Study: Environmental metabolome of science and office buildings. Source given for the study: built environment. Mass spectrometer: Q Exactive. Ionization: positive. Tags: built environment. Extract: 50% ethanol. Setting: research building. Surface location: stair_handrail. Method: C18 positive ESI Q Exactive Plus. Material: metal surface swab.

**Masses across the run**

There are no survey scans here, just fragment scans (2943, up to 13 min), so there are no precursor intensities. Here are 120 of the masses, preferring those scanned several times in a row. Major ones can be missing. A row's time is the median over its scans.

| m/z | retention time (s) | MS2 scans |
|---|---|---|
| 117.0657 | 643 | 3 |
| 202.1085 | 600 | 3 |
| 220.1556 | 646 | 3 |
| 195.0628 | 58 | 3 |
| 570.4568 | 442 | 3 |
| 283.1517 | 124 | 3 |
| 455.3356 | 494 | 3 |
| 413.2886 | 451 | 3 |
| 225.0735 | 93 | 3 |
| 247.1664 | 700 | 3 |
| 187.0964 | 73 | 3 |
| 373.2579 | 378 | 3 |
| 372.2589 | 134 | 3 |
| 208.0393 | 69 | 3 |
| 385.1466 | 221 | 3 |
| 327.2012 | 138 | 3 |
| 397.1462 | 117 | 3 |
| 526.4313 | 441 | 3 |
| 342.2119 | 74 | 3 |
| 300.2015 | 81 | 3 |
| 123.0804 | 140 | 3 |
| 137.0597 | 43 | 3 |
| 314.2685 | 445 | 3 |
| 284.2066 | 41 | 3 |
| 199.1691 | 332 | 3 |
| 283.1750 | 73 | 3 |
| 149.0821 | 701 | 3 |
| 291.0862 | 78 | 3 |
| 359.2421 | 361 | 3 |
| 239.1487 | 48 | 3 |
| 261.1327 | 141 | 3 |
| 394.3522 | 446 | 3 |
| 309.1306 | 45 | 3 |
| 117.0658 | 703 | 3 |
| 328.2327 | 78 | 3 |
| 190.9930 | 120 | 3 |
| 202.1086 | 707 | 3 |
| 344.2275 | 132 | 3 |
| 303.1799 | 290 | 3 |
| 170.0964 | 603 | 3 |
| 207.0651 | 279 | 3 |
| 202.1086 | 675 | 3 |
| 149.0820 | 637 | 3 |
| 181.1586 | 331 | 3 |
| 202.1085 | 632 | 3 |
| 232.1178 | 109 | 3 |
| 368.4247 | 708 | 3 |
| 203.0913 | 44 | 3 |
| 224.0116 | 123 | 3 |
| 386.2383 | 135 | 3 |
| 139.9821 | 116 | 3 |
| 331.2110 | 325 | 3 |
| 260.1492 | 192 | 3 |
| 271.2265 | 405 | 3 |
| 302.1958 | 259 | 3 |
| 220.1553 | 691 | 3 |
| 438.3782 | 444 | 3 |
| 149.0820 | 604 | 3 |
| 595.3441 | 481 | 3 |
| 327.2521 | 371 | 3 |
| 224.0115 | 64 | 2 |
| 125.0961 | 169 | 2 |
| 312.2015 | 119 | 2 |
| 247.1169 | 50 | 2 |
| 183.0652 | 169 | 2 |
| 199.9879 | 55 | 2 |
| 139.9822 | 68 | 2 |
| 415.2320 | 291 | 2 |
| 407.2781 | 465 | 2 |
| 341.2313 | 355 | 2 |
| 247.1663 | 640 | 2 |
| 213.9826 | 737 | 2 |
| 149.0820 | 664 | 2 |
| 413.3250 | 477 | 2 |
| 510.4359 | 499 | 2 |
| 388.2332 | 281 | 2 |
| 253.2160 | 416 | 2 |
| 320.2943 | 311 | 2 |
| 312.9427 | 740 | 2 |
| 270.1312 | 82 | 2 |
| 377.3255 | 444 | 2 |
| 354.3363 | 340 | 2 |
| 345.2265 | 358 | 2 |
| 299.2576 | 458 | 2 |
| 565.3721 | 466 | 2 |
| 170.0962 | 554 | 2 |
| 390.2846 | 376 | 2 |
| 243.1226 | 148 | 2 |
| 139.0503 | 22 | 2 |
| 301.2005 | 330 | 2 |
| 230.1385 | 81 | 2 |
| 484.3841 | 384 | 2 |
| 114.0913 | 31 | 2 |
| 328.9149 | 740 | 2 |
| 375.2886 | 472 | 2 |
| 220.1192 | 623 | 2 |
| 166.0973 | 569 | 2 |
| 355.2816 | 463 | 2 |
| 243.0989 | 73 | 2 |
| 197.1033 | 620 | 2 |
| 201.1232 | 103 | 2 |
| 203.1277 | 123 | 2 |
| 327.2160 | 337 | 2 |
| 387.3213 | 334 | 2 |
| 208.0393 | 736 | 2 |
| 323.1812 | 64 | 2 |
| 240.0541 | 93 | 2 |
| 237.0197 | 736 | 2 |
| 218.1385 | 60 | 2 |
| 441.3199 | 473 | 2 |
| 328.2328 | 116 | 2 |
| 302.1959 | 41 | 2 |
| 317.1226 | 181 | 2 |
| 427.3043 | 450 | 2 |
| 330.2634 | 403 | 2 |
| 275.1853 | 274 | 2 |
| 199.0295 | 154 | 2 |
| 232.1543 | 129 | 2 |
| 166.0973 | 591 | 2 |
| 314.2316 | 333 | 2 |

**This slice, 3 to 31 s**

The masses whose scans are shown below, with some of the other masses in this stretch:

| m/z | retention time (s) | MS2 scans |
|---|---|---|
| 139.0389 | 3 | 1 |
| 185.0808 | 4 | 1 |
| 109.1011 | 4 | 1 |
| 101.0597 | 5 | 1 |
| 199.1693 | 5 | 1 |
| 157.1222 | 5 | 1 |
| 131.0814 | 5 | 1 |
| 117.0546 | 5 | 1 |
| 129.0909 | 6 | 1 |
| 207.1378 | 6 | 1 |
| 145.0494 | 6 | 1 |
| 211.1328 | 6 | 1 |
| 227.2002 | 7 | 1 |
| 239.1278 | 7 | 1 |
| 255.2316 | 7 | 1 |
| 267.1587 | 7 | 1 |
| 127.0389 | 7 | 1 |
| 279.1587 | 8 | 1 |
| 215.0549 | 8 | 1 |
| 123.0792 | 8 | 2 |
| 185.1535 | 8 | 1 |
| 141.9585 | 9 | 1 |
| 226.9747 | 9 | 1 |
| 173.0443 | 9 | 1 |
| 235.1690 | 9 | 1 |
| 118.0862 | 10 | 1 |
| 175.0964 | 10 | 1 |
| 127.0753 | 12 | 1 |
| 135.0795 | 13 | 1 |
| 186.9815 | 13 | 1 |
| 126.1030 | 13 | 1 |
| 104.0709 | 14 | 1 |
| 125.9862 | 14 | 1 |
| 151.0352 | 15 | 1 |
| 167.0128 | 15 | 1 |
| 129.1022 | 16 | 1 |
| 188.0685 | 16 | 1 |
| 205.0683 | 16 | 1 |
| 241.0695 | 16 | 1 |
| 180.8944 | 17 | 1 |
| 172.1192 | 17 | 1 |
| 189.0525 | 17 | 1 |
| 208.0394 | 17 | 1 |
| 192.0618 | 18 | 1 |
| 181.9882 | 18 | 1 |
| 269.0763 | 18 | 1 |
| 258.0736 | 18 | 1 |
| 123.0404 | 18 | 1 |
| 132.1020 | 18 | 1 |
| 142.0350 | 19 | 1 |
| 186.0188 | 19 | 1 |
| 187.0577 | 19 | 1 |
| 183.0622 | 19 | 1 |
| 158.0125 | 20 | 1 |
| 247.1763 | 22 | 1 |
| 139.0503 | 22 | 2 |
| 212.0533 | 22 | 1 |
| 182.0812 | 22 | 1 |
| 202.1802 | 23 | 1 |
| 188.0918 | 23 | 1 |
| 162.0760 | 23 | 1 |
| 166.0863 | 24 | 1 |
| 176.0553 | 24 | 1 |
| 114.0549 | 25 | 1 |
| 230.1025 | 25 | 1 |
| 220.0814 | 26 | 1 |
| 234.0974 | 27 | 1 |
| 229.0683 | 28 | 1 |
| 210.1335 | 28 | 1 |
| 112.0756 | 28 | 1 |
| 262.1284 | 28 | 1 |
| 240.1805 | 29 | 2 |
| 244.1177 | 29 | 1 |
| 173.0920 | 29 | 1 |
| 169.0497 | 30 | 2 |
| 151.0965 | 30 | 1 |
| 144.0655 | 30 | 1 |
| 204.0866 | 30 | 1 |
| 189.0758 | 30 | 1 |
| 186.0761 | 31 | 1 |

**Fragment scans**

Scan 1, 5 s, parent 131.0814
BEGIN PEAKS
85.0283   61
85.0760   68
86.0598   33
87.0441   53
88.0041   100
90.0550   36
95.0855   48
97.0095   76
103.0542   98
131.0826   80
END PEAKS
Ion formula C5H11N2O2+; adduct and structure open.

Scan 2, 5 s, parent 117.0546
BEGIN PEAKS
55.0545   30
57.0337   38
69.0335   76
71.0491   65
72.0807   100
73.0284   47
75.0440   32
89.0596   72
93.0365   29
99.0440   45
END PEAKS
Precursor loses H2O to 99.0440, CO to 89.0596, CH2O2 to 71.0491, C2H4O2 to 57.0337. Small ions: 99.0440 C5H7O2+, 89.0596 C4H9O2+, 75.0440 C3H7O2+, 73.0284 C3H5O2+, 71.0491 C4H7O+, 69.0335 C4H5O+, 57.0337 C3H5O+, 55.0545 C4H7+. Possible markers: 89.0596 (polyethylene glycol unit).

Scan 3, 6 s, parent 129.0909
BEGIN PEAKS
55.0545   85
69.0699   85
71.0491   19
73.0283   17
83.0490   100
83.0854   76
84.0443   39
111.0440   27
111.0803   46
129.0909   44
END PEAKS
C7H13O2+; most likely C7H12O2 as [M+H]+. No structure assigned.
Fragment ions:
- 55.0545 C4H7+
- 69.0699 C5H9+
- 71.0491 C4H7O+
- 73.0283 C3H5O2+
- 83.0490 C5H7O+
- 83.0854 C6H11+
- 111.0803 C7H11O+
- 129.0909 C7H13O2+ precursor

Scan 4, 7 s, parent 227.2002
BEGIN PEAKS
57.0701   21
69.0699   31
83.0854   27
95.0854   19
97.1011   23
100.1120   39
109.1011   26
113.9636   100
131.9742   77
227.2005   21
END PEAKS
C14H27O2+; most likely C14H26O2 as [M+H]+. No structure assigned.
Fragment ions:
- 57.0701 C4H9+
- 69.0699 C5H9+
- 83.0854 C6H11+
- 95.0854 C7H11+
- 97.1011 C7H13+
- 109.1011 C8H13+
- 227.2005 C14H27O2+ precursor

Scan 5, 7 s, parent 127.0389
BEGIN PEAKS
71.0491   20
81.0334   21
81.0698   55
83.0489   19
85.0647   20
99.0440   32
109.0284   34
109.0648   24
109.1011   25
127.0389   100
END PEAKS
Ion formula C6H7O3+; adduct and structure open.
Fragment ions:
- 71.0491 C4H7O+
- 81.0334 C5H5O+
- 83.0489 C5H7O+
- 99.0440 C5H7O2+
- 109.0284 C6H5O2+
- 127.0389 C6H7O3+ precursor

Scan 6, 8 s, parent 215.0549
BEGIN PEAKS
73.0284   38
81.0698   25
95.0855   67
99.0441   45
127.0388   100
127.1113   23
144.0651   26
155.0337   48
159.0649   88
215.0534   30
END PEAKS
C9H11O6+; most likely C9H10O6 as [M+H]+. No structure assigned.
Fragment ions:
- 73.0284 C3H5O2+
- 81.0698 C6H9+
- 99.0441 C5H7O2+
- 127.0388 C6H7O3+
- 155.0337 C7H7O4+
- 159.0649 C7H11O4+
- 215.0534 C9H11O6+ precursor

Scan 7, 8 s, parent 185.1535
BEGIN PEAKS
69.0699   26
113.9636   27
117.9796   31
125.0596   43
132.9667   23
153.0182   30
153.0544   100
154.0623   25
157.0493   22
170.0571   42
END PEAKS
C11H21O2+; most likely C11H20O2 as [M+H]+. No structure assigned. Much of the strong signal is not assigned to this ion.

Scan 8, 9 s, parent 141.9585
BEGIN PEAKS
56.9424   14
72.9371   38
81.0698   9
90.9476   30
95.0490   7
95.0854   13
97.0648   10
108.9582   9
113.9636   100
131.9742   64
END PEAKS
Likely inorganic or metal-containing ion.

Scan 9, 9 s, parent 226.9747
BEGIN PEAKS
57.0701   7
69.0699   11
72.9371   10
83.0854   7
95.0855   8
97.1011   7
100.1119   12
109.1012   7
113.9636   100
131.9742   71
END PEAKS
Probably not a sample metabolite as such: iron adduct ion, FeC6H7N2O4+.

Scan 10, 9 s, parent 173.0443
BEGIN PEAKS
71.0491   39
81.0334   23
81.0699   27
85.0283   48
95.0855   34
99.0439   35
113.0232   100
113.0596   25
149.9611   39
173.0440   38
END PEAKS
Ion formula probably C7H9O5+.
Fragment ions:
- 71.0491 C4H7O+
- 81.0334 C5H5O+
- 85.0283 C4H5O2+
- 99.0439 C5H7O2+
- 113.0232 C5H5O3+
- 173.0440 C7H9O5+ precursor

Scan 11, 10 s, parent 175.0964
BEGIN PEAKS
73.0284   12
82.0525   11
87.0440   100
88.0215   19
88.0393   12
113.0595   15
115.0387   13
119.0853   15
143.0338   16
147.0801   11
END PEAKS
Ion formula probably C8H15O4+.
Fragment ions:
- 73.0284 C3H5O2+
- 87.0440 C4H7O2+
- 113.0595 C6H9O2+
- 115.0387 C5H7O3+

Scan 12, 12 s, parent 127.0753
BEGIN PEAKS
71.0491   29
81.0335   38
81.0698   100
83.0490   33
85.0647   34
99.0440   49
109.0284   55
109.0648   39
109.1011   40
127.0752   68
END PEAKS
C7H11O2+; most likely C7H10O2 as [M+H]+. No structure assigned.
Fragment ions:
- 71.0491 C4H7O+
- 81.0335 C5H5O+
- 81.0698 C6H9+
- 83.0490 C5H7O+
- 85.0647 C5H9O+
- 99.0440 C5H7O2+
- 109.0648 C7H9O+
- 127.0752 C7H11O2+ precursor

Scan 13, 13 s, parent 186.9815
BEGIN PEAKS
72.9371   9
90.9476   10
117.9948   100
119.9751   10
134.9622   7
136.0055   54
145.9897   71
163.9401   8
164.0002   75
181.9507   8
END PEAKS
Likely inorganic or metal-containing ion.

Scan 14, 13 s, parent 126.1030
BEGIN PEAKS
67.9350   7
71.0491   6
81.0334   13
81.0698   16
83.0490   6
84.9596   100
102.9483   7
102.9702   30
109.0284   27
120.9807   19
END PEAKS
Small ions: 83.0490 C5H7O+, 81.0698 C6H9+, 71.0491 C4H7O+.

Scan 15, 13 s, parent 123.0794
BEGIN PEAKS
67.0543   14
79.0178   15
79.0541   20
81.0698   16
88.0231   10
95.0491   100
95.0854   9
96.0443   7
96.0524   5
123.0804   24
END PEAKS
Precursor loses C2H4 to 95.0491, C2H2O to 81.0698. Small ions: 95.0854 C7H11+, 95.0491 C6H7O+, 81.0698 C6H9+, 79.0541 C6H7+, 79.0178 C5H3O+, 67.0543 C5H7+.

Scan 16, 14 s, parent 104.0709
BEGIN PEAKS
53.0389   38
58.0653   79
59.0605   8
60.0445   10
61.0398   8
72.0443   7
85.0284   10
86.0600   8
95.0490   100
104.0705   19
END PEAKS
Ion formula probably C4H10NO2+.

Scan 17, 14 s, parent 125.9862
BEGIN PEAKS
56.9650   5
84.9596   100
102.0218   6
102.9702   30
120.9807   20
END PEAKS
Probably not a sample metabolite as such: calcium adduct ion, CaC3H4NO2+.

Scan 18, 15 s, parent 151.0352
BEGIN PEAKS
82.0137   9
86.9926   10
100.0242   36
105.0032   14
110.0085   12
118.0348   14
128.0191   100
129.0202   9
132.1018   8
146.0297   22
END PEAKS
Probably not a sample metabolite as such: magnesium adduct ion, MgC5H7N2O2+.

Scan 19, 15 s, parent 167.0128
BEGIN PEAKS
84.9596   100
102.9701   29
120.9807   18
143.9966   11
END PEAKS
Likely inorganic or metal-containing ion.

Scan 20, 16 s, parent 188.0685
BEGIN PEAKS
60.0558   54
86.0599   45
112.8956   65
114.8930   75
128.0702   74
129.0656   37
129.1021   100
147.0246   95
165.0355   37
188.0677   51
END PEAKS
Small ions: 86.0599 C4H8NO+.

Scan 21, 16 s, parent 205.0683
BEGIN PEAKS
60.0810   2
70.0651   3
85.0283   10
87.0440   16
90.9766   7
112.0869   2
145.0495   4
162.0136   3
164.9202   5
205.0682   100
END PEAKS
Small ions: 112.0869 C5H10N3+, 70.0651 C4H8N+. Possible markers: 70.0651 (proline immonium).

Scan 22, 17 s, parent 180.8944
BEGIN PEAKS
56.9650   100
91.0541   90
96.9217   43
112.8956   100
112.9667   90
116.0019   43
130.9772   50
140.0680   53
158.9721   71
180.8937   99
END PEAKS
No annotation.

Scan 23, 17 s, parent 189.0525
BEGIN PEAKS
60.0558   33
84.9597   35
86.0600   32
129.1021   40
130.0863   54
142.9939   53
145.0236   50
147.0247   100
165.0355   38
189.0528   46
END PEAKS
Small ions: 86.0600 C4H8NO+.

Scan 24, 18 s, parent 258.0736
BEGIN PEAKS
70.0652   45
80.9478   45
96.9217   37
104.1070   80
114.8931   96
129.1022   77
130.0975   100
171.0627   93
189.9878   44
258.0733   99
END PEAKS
Small ions: 130.0975 C5H12N3O+, 129.1022 C6H13N2O+, 104.1070 C5H14NO+, 70.0652 C4H8N+. Possible markers: 104.1070 (choline), 70.0652 (proline immonium).

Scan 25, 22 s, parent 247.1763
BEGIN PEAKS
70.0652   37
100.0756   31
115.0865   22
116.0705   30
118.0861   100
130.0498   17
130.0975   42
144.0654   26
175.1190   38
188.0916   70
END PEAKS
Ion formula probably C10H23N4O3+. Another ion of the same compound would help confirm this.
Fragment ions:
- 70.0652 C4H8N+
- 100.0756 C5H10NO+
- 115.0865 C5H11N2O+
- 116.0705 C5H10NO2+
- 118.0861 C5H12NO2+
- 130.0498 C5H8NO3+
- 130.0975 C5H12N3O+
- 144.0654 C6H10NO3+
- 175.1190 C6H15N4O2+

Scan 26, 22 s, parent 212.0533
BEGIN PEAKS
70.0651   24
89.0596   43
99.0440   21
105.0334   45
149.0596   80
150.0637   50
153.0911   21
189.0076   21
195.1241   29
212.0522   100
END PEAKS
Ion formula probably C7H11NNaO5+. Another ion of the same compound would help confirm this.

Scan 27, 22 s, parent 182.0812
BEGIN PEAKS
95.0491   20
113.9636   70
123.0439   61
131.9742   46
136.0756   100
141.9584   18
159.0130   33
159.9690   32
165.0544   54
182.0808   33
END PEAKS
[M+H]+ of C9H11NO3; probably Tyrosine, NC(Cc1ccc(O)cc1)C(=O)O or a near isomer.
Candidates for C9H11NO3 [M+H]+, with the chance of each:
- 0.38 Tyrosine, NC(Cc1ccc(O)cc1)C(=O)O
- 0.62 not listed
Fragment ions:
- 95.0491 C6H7O+
- 123.0439 C7H7O2+
- 136.0756 C8H10NO+
- 165.0544 C9H9O3+
- 182.0808 C9H12NO3+ precursor

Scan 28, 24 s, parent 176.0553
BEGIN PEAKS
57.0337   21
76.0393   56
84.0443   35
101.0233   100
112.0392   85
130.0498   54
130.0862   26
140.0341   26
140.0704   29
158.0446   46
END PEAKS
Ion formula C6H10NO5+; adduct and structure open. Likely class: Carboxylic acids and derivatives.
Fragment ions:
- 57.0337 C3H5O+
- 76.0393 C2H6NO2+
- 84.0443 C4H6NO+
- 101.0233 C4H5O3+
- 112.0392 C5H6NO2+
- 130.0498 C5H8NO3+
- 140.0341 C6H6NO3+
- 158.0446 C6H8NO4+

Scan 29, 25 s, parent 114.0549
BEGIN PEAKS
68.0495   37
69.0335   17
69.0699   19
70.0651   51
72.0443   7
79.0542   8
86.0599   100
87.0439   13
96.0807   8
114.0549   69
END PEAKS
Ion formula C5H8NO2+; adduct and structure open.
Fragment ions:
- 68.0495 C4H6N+
- 69.0335 C4H5O+
- 70.0651 C4H8N+
- 72.0443 C3H6NO+
- 86.0599 C4H8NO+
- 87.0439 C4H7O2+
- 114.0549 C5H8NO2+ precursor

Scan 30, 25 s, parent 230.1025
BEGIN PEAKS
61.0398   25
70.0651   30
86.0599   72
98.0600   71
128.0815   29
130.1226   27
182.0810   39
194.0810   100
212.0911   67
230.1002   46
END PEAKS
Ion formula C10H16NO5+; adduct and structure open.
Fragment ions:
- 70.0651 C4H8N+
- 86.0599 C4H8NO+
- 98.0600 C5H8NO+
- 130.1226 C7H16NO+
- 182.0810 C9H12NO3+
- 194.0810 C10H12NO3+
- 212.0911 C10H14NO4+
- 230.1002 C10H16NO5+ precursor

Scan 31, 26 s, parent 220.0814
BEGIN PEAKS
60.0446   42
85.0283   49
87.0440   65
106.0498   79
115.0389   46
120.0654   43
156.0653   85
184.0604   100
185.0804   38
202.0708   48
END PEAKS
C8H14NO6+; most likely C8H13NO6 as [M+H]+. No structure assigned.
Candidates for C8H13NO6 [M+H]+, with the chance of each:
- 0.19 O=C(O)CCCC(=O)NC(CO)C(=O)O (in silico)
- 0.03 2-(3-carboxypropanoylamino)-3-hydroxybutanoic acid, CC(O)C(NC(=O)CCC(=O)O)C(=O)O (in silico)
- 0.78 not listed
Fragment ions:
- 60.0446 C2H6NO+
- 85.0283 C4H5O2+
- 87.0440 C4H7O2+
- 106.0498 C3H8NO3+
- 115.0389 C5H7O3+
- 120.0654 C4H10NO3+
- 156.0653 C7H10NO3+
- 184.0604 C8H10NO4+
- 202.0708 C8H12NO5+

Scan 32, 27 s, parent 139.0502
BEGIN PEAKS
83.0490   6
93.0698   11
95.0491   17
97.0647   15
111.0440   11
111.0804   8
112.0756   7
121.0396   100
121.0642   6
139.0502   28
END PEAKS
[M+H]+ of C6H6N2O2; best candidate, uncertain: Urocanic acid, O=C(O)C=Cc1cnc[nH]1.
Candidates for C6H6N2O2 [M+H]+, with the chance of each:
- 0.62 Urocanic acid, O=C(O)C=Cc1cnc[nH]1
- 0.38 not listed
Fragment ions:
- 83.0490 C5H7O+
- 121.0396 C6H5N2O+
- 139.0502 C6H7N2O2+ precursor

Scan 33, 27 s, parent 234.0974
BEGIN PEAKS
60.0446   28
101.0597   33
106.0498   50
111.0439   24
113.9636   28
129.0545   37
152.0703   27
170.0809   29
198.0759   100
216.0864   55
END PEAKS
C9H16NO6+; most likely C9H15NO6 as [M+H]+. No structure assigned.
Candidates for C9H15NO6 [M+H]+, with the chance of each:
- 0.13 6-[[(1S)-1-carboxy-2-hydroxyethyl]amino]-6-oxohexanoic acid, O=C(O)CCCCC(=O)NC(CO)C(=O)O (in silico)
- 0.87 not listed
Fragment ions:
- 60.0446 C2H6NO+
- 101.0597 C5H9O2+
- 106.0498 C3H8NO3+
- 111.0439 C6H7O2+
- 129.0545 C6H9O3+
- 152.0703 C8H10NO2+
- 170.0809 C8H12NO3+
- 198.0759 C9H12NO4+
- 216.0864 C9H14NO5+

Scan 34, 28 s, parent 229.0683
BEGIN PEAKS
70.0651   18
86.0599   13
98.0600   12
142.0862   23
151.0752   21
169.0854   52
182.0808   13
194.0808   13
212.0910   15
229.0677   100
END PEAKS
Small ions: 98.0600 C5H8NO+, 86.0599 C4H8NO+, 70.0651 C4H8N+. Possible markers: 70.0651 (proline immonium).

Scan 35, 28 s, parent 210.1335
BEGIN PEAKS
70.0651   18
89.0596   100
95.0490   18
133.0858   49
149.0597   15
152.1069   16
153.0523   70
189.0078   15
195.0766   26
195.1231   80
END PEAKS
Ion formula probably C8H20NO5+.

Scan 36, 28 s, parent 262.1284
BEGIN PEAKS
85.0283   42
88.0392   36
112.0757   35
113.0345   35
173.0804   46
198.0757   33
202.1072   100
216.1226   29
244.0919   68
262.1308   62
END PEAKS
Precursor loses CH2O2 to 216.1226, C2H4O2 to 202.1072. Small ions: 113.0345 C4H5N2O2+, 112.0757 C6H10NO+, 88.0392 C3H6NO2+, 85.0283 C4H5O2+.

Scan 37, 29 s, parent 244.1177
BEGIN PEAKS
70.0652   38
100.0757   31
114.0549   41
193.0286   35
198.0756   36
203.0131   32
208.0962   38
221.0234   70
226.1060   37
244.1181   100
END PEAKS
Ion formula probably C11H18NO5+.
Fragment ions:
- 70.0652 C4H8N+
- 100.0757 C5H10NO+
- 114.0549 C5H8NO2+
- 198.0756 C9H12NO4+
- 208.0962 C11H14NO3+
- 244.1181 C11H18NO5+ precursor

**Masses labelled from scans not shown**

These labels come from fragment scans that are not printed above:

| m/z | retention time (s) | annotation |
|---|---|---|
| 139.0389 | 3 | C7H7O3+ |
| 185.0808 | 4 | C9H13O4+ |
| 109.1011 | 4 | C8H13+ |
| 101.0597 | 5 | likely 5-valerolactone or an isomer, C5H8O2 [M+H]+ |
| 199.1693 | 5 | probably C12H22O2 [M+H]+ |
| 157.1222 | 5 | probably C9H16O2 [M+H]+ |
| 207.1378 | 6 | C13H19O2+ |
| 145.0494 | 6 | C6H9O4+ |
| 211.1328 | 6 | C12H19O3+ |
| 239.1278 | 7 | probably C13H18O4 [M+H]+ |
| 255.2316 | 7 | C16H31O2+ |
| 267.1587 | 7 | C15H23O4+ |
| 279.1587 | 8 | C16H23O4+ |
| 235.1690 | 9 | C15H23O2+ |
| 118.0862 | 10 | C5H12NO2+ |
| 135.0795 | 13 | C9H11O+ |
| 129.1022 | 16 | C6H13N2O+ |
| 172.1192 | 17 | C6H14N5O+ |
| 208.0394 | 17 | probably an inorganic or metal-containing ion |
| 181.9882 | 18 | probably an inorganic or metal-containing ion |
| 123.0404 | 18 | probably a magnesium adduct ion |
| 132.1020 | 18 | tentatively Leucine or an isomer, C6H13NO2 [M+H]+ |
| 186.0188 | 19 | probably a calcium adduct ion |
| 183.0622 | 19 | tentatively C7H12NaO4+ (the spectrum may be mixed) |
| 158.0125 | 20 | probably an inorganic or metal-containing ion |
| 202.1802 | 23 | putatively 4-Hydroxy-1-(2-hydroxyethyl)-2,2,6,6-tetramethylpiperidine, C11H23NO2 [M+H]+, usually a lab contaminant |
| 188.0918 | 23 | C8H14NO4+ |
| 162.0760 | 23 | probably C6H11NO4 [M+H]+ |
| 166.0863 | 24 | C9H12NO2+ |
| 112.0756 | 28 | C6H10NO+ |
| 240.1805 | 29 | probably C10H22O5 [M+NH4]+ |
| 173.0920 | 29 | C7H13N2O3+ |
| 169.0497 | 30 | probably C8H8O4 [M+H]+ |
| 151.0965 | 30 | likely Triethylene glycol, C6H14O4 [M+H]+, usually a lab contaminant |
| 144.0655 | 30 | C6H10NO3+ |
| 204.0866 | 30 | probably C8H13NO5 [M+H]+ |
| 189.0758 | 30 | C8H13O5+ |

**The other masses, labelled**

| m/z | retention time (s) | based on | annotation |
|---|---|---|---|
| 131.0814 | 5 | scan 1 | probably C5H11N2O2+ |
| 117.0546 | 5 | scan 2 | unknown |
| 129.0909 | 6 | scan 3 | probably C7H12O2 [M+H]+ |
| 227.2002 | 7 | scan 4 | probably C14H26O2 [M+H]+ |
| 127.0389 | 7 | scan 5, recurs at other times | C6H7O3+ (perhaps background, or a peak's tail) |
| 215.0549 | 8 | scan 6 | probably C9H10O6 [M+H]+ |
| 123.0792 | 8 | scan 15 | unknown |
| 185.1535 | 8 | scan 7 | probably C11H20O2 [M+H]+ (the spectrum may be mixed) |
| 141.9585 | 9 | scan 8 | probably an inorganic or metal-containing ion |
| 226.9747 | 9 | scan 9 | probably an iron adduct ion |
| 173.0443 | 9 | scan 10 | tentatively C7H9O5+ |
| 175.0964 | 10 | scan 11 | tentatively C8H15O4+ |
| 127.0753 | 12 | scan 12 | probably C7H10O2 [M+H]+ |
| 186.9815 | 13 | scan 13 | probably an inorganic or metal-containing ion |
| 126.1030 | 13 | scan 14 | unknown |
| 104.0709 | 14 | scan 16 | tentatively C4H10NO2+ |
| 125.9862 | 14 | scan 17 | probably a calcium adduct ion |
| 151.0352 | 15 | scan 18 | probably a magnesium adduct ion |
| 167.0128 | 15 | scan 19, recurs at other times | probably an inorganic or metal-containing ion (perhaps background, or a peak's tail) |
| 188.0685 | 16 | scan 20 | unknown |
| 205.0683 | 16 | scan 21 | unknown |
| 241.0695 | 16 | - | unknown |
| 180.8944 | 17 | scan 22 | unknown |
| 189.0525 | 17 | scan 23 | unknown |
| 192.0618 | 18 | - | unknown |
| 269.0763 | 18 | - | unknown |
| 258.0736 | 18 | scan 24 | unknown |
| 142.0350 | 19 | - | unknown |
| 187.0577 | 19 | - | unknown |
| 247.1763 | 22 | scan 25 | tentatively C10H23N4O3+ |
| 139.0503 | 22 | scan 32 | tentatively Urocanic acid, C6H6N2O2 [M+H]+ |
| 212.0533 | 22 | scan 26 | tentatively C7H11NNaO5+ |
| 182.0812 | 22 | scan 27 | likely Tyrosine or an isomer, C9H11NO3 [M+H]+ |
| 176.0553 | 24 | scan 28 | C6H10NO5+ |
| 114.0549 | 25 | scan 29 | C5H8NO2+ |
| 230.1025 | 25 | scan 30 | C10H16NO5+ |
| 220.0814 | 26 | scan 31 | probably C8H13NO6 [M+H]+ |
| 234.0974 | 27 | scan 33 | probably C9H15NO6 [M+H]+ |
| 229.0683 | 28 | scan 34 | unknown |
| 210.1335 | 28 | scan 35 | tentatively C8H20NO5+ |
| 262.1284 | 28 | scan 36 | unknown |
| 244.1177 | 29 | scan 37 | tentatively C11H18NO5+ |
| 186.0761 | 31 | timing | probably [M+NH4]+ of the molecule that gives 169.0497 (C8H8O4) |

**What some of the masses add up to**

- At 30 s, 2 masses probably come from one molecule, C8H8O4: 169.0497 [M+H]+ and 186.0761 [M+NH4]+.